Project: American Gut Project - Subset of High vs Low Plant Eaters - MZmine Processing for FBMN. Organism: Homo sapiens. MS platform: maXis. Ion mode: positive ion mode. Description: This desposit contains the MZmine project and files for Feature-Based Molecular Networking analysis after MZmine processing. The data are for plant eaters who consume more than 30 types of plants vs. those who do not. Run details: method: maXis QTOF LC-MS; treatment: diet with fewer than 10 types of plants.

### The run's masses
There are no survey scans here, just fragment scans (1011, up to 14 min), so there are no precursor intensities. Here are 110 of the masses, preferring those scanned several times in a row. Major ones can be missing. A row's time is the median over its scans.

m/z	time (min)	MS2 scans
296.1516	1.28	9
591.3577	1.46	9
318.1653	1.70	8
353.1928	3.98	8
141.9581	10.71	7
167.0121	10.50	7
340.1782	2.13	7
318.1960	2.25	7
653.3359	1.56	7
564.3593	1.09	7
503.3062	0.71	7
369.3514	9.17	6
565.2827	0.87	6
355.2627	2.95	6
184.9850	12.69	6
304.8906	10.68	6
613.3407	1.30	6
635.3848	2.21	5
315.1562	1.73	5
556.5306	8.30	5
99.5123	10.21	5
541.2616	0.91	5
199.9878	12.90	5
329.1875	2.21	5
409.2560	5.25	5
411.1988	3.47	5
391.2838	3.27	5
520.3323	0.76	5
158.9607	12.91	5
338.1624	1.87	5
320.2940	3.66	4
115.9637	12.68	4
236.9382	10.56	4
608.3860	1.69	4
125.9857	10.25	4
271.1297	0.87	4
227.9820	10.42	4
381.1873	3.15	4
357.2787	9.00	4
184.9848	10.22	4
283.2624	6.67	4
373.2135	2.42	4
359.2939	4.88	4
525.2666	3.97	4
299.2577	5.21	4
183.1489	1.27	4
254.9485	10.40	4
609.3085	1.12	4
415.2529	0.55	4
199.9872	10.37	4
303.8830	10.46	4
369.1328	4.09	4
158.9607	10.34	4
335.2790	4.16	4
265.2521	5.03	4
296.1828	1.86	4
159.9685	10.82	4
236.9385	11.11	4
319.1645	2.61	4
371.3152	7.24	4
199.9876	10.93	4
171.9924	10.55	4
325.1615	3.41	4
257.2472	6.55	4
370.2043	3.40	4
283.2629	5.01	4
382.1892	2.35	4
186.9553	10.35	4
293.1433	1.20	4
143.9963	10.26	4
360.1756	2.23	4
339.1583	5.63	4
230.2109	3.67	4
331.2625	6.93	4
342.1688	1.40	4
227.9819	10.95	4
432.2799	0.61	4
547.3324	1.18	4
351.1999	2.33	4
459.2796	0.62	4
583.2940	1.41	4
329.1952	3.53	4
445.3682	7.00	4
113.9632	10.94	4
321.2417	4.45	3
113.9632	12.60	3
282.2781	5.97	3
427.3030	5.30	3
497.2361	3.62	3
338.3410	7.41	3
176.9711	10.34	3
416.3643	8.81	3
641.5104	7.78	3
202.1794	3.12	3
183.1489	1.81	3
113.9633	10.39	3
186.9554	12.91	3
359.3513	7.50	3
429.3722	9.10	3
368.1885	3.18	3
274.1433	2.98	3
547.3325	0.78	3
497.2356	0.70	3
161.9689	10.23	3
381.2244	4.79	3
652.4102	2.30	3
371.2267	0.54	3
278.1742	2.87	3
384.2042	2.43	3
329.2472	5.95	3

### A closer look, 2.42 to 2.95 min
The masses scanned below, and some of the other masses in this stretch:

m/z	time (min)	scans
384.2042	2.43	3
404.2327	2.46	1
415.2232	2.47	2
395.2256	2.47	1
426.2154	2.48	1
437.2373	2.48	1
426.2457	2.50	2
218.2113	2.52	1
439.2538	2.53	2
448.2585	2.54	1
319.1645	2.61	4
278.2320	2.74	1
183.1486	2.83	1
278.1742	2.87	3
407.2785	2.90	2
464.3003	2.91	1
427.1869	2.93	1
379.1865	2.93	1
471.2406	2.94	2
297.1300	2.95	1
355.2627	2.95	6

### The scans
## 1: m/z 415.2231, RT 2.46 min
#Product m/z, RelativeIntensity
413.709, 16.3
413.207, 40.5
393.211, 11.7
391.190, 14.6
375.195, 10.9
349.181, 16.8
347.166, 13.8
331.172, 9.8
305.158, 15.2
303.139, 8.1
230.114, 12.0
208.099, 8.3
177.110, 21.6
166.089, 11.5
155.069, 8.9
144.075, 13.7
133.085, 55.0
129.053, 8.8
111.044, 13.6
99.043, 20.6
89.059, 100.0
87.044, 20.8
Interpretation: Small ions: 111.044 C6H7O2+, 89.059 C4H9O2+, 87.044 C4H7O2+.

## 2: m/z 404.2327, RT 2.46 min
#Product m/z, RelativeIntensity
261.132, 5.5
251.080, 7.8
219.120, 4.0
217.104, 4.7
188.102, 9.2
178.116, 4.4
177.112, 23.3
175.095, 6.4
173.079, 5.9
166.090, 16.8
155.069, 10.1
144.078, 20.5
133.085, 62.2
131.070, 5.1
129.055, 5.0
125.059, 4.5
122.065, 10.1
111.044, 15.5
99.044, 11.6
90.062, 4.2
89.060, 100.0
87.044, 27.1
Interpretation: Small ions: 131.070 C6H11O3+, 111.044 C6H7O2+, 99.044 C5H7O2+, 89.060 C4H9O2+, 87.044 C4H7O2+.

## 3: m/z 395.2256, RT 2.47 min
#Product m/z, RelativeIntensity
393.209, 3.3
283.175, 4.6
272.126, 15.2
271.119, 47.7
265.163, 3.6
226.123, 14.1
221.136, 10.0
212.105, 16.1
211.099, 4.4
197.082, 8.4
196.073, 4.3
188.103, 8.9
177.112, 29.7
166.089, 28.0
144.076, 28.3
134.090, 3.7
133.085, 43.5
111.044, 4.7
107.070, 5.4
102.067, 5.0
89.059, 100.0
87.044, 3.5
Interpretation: Ion formula probably C18H35O9+. A better scan would help confirm this. Confidence 0.59.
Fragment ions:
  89.059 = C4H9O2+
  107.070 = C4H11O3+
  111.044 = C6H7O2+
  133.085 = C6H13O3+
  177.112 = C8H17O4+
  283.175 = C12H27O7+

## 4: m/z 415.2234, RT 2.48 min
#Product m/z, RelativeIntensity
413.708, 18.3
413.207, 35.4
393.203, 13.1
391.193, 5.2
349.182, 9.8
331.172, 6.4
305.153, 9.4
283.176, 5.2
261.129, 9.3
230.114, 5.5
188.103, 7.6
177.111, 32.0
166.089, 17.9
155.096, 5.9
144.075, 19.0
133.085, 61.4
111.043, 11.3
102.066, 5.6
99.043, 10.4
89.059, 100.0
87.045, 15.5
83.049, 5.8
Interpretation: Small ions: 133.085 C6H13O3+, 111.043 C6H7O2+, 89.059 C4H9O2+, 83.049 C5H7O+.

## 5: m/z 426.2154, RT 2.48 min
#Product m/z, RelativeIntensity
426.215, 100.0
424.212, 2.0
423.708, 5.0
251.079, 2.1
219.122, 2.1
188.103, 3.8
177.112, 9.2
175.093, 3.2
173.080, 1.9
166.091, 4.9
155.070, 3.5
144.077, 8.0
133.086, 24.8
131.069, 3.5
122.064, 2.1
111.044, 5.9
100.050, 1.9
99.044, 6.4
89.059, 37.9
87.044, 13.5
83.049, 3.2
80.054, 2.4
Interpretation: Small ions: 155.070 C8H11O3+, 133.086 C6H13O3+, 111.044 C6H7O2+, 99.044 C5H7O2+, 89.059 C4H9O2+, 87.044 C4H7O2+, 83.049 C5H7O+.

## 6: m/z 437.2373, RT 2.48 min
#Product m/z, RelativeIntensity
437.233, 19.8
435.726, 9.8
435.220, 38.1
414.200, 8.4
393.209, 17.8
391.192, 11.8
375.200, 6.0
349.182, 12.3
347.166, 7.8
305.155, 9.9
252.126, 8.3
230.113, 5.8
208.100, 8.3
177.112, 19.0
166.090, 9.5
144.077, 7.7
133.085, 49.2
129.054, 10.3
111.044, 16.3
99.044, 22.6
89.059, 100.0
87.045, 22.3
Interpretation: [M+Na]+ of C18H38O10; best candidate, uncertain: Nonaethylene glycol, OCCOCCOCCOCCOCCOCCOCCOCCOCCO. This ion alone may not settle the call. Confidence 0.60.
Fragment ions:
  87.045 = C4H7O2+
  89.059 = C4H9O2+
  99.044 = C5H7O2+
  111.044 = C6H7O2+
  129.054 = C6H9O3+
  133.085 = C6H13O3+
  177.112 = C8H17O4+
  305.155 = C12H26NaO7+
  347.166 = C14H28NaO8+ (loss of C4H10O2)
  349.182 = C14H30NaO8+ (loss of C4H8O2)
  391.192 = C16H32NaO9+ (loss of C2H6O)
  437.233 = precursor

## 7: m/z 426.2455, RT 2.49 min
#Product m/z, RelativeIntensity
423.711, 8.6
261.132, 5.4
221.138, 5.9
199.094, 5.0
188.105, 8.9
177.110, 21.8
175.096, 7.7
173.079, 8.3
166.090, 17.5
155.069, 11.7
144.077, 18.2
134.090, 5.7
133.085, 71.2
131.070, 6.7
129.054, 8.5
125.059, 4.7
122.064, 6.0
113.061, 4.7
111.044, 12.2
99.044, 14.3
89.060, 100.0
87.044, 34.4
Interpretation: Small ions: 133.085 C6H13O3+, 131.070 C6H11O3+, 129.054 C6H9O3+, 99.044 C5H7O2+, 89.060 C4H9O2+, 87.044 C4H7O2+.

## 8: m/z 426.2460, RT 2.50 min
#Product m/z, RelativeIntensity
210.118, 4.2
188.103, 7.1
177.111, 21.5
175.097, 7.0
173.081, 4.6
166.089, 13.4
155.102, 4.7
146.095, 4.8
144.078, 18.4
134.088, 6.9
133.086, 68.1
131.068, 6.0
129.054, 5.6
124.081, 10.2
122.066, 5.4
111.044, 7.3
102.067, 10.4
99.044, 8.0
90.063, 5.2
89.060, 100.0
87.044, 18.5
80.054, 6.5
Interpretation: Small ions: 133.086 C6H13O3+, 111.044 C6H7O2+, 99.044 C5H7O2+, 89.060 C4H9O2+, 87.044 C4H7O2+.

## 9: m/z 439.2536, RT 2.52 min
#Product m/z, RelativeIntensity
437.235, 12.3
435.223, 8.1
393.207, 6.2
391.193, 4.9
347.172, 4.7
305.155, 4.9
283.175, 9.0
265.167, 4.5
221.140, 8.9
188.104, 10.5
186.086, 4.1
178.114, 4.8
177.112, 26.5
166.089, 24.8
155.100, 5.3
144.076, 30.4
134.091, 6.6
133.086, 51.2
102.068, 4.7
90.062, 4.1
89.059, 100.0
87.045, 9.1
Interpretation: Small ions: 144.076 C5H10N3O2+, 133.086 C6H13O3+, 89.059 C4H9O2+.

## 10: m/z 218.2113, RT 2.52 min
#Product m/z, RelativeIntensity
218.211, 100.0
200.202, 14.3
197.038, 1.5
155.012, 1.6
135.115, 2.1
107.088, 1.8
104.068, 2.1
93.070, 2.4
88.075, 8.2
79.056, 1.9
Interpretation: Ion C12H28NO2+, likely [M+H]+ of C12H27NO2; structure open.

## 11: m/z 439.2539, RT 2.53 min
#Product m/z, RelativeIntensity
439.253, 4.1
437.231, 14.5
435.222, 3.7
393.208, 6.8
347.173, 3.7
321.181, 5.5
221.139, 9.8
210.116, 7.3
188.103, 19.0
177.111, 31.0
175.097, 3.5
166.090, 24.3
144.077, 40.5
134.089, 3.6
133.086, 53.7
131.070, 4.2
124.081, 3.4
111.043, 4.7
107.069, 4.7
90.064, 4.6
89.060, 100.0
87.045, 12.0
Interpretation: Small ions: 133.086 C6H13O3+, 89.060 C4H9O2+.

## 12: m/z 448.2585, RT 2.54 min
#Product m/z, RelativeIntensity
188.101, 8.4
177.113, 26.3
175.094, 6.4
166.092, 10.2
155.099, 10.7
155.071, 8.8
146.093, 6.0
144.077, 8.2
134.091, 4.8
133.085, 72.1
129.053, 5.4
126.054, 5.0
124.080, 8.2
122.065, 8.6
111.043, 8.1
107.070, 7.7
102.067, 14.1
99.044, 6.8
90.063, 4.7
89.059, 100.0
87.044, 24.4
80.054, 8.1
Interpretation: Small ions: 133.085 C6H13O3+, 107.070 C4H11O3+, 99.044 C5H7O2+, 89.059 C4H9O2+, 87.044 C4H7O2+.

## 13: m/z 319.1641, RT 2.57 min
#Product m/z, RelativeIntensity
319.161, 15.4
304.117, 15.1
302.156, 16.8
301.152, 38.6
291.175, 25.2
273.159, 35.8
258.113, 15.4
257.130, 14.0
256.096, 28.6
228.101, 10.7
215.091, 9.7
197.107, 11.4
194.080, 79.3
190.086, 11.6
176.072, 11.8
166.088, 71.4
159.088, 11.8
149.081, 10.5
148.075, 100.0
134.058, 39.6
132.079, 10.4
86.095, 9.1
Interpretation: Ion C17H23N2O4+, likely [M+H]+ of C17H22N2O4; structure open. A better scan would help confirm this. Confidence 0.76.
Chance of each structure for C17H22N2O4 [M+H]+:
  0.12 CCc1c(Cc2[nH]c(C(=O)O)c(C)c2CC)[nH]c(C(=O)O)c1C
  0.88 something else
Fragment ions:
  86.095 = C5H12N+
  148.075 = C9H10NO+
  190.086 = C11H12NO2+
  194.080 = C10H12NO3+
  197.107 = C13H13N2+
  228.101 = C14H14NO2+ (loss of C3H9NO2)
  256.096 = C15H14NO3+
  273.159 = C16H21N2O2+ (loss of CH2O2)
  319.161 = precursor

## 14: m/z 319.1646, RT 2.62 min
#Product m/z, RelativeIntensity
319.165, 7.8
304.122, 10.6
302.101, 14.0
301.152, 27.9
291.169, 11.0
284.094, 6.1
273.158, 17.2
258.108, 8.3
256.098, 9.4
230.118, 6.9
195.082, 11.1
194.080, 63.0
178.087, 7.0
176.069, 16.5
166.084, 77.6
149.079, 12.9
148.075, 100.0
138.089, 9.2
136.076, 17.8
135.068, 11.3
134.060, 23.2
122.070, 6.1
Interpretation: Ion C17H23N2O4+, likely [M+H]+ of C17H22N2O4; structure open. A better scan would help confirm this. Confidence 0.70.
Fragment ions:
  134.060 = C8H8NO+
  135.068 = C8H9NO+•
  136.076 = C8H10NO+
  148.075 = C9H10NO+
  194.080 = C10H12NO3+
  273.158 = C16H21N2O2+ (loss of CH2O2)
  291.169 = C16H23N2O3+ (loss of CO)
  319.165 = precursor

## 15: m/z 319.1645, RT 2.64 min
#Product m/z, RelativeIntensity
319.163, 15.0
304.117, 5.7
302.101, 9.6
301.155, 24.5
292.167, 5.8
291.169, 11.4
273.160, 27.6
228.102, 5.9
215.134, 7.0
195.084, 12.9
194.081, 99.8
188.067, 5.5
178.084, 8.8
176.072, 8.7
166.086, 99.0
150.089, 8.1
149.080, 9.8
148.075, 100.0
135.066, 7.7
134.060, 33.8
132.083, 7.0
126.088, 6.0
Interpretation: Ion C17H23N2O4+, likely [M+H]+ of C17H22N2O4; structure open. Confidence 0.84.
Fragment ions:
  134.060 = C8H8NO+
  148.075 = C9H10NO+
  166.086 = C9H12NO2+
  194.081 = C10H12NO3+
  273.160 = C16H21N2O2+ (loss of CH2O2)
  291.169 = C16H23N2O3+ (loss of CO)
  319.163 = precursor

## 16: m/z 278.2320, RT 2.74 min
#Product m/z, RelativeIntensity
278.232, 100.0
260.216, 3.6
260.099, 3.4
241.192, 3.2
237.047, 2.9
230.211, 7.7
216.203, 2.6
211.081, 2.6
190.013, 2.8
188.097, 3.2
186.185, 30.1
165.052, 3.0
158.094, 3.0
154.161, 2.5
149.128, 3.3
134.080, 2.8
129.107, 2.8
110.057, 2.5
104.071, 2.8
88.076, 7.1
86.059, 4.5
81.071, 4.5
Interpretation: Ion formula probably C14H32NO4+. Confidence 0.79.
Fragment ions:
  86.059 = C4H8NO+
  88.076 = C4H10NO+
  104.071 = C4H10NO2+
  186.185 = C11H24NO+ (loss of C3H8O3)
  230.211 = C13H28NO2+ (loss of CH4O2)
  278.232 = precursor

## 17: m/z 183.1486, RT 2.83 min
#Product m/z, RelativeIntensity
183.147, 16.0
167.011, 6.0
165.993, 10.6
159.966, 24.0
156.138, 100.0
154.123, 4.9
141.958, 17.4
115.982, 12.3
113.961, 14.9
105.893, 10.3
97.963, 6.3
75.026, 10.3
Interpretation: Ion C10H19N2O+, likely [M+H]+ of C10H18N2O; structure open. Confidence 0.87.
Fragment ions:
  154.123 = C9H16NO+ (loss of CH3N)
  156.138 = C9H18NO+ (loss of HCN)
  183.147 = precursor

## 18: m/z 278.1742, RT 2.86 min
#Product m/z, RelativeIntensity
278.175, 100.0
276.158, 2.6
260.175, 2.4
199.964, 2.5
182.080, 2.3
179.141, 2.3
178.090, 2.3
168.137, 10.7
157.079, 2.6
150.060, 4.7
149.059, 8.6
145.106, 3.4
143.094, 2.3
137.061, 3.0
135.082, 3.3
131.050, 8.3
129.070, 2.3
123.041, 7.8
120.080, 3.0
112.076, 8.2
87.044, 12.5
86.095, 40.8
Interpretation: Ion C16H24NO3+, likely [M+H]+ of C16H23NO3; structure open. Confidence 0.82.
Fragment ions:
  86.095 = C5H12N+
  87.044 = C4H7O2+
  112.076 = C6H10NO+
  120.080 = C8H10N+
  129.070 = C10H9+
  149.059 = C9H9O2+
  168.137 = C10H18NO+
  182.080 = C9H12NO3+ (loss of C7H12)
  278.175 = precursor

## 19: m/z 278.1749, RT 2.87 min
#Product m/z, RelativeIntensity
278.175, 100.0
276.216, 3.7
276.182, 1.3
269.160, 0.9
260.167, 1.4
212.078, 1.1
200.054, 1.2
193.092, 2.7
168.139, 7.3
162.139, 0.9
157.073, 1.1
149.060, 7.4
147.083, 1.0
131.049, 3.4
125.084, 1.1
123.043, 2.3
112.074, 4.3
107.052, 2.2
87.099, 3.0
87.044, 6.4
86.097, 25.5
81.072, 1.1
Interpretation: Ion C16H24NO3+, likely [M+H]+ of C16H23NO3; structure open. Confidence 0.87.
Fragment ions:
  86.097 = C5H12N+
  87.044 = C4H7O2+
  112.074 = C6H10NO+
  131.049 = C9H7O+
  149.060 = C9H9O2+
  168.139 = C10H18NO+
  278.175 = precursor

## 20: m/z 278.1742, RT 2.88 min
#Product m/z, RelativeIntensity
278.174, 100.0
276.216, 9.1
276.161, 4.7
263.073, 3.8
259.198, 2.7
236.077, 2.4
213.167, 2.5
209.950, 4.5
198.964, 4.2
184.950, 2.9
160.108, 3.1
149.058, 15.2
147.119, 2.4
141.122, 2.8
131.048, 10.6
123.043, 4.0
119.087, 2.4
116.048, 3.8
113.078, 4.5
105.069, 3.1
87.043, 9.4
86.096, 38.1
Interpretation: Ion C16H24NO3+, likely [M+H]+ of C16H23NO3; structure open. Confidence 0.77.
Fragment ions:
  86.096 = C5H12N+
  87.043 = C4H7O2+
  105.069 = C8H9+
  123.043 = C7H7O2+
  131.048 = C9H7O+
  149.058 = C9H9O2+
  278.174 = precursor

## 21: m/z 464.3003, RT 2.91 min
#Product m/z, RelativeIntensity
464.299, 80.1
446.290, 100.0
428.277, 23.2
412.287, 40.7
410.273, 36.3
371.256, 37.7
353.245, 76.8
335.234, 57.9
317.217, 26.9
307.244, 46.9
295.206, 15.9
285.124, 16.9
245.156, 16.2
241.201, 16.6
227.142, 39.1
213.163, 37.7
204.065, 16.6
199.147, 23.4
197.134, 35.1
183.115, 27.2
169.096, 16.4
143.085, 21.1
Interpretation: Ion C26H42NO6+, likely [M+H]+ of C26H41NO6; structure open.

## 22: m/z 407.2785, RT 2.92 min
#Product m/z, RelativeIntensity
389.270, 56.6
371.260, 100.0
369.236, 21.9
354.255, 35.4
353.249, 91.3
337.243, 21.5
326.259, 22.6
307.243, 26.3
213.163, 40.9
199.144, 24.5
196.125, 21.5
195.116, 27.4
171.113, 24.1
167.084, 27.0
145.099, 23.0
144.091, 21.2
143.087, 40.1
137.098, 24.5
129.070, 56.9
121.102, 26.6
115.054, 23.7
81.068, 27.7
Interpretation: The ion is C24H39O5+.

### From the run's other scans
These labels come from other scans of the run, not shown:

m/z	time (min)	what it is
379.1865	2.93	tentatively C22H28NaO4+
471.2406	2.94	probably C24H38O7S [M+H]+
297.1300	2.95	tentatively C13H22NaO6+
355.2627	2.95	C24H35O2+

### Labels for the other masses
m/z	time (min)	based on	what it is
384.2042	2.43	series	likely a PEG-type polymer or detergent, one of a series with steps of C2H4O
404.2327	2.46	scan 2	unlabelled
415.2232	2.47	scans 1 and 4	unlabelled
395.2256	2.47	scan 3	tentatively C18H35O9+
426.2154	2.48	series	likely a PEG-type polymer or detergent, one of a series with steps of C2H4O
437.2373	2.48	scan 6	tentatively Nonaethylene glycol, C18H38O10 [M+Na]+, usually a lab contaminant
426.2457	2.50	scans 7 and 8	unlabelled
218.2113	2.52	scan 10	probably C12H27NO2 [M+H]+
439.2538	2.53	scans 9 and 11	unlabelled
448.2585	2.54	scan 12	unlabelled
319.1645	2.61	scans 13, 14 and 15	probably C17H22N2O4 [M+H]+
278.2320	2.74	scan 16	tentatively C14H32NO4+
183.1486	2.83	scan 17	probably C10H18N2O [M+H]+
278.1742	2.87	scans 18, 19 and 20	probably C16H23NO3 [M+H]+
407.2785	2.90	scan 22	probably C24H39O5+
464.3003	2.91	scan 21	probably C26H41NO6 [M+H]+
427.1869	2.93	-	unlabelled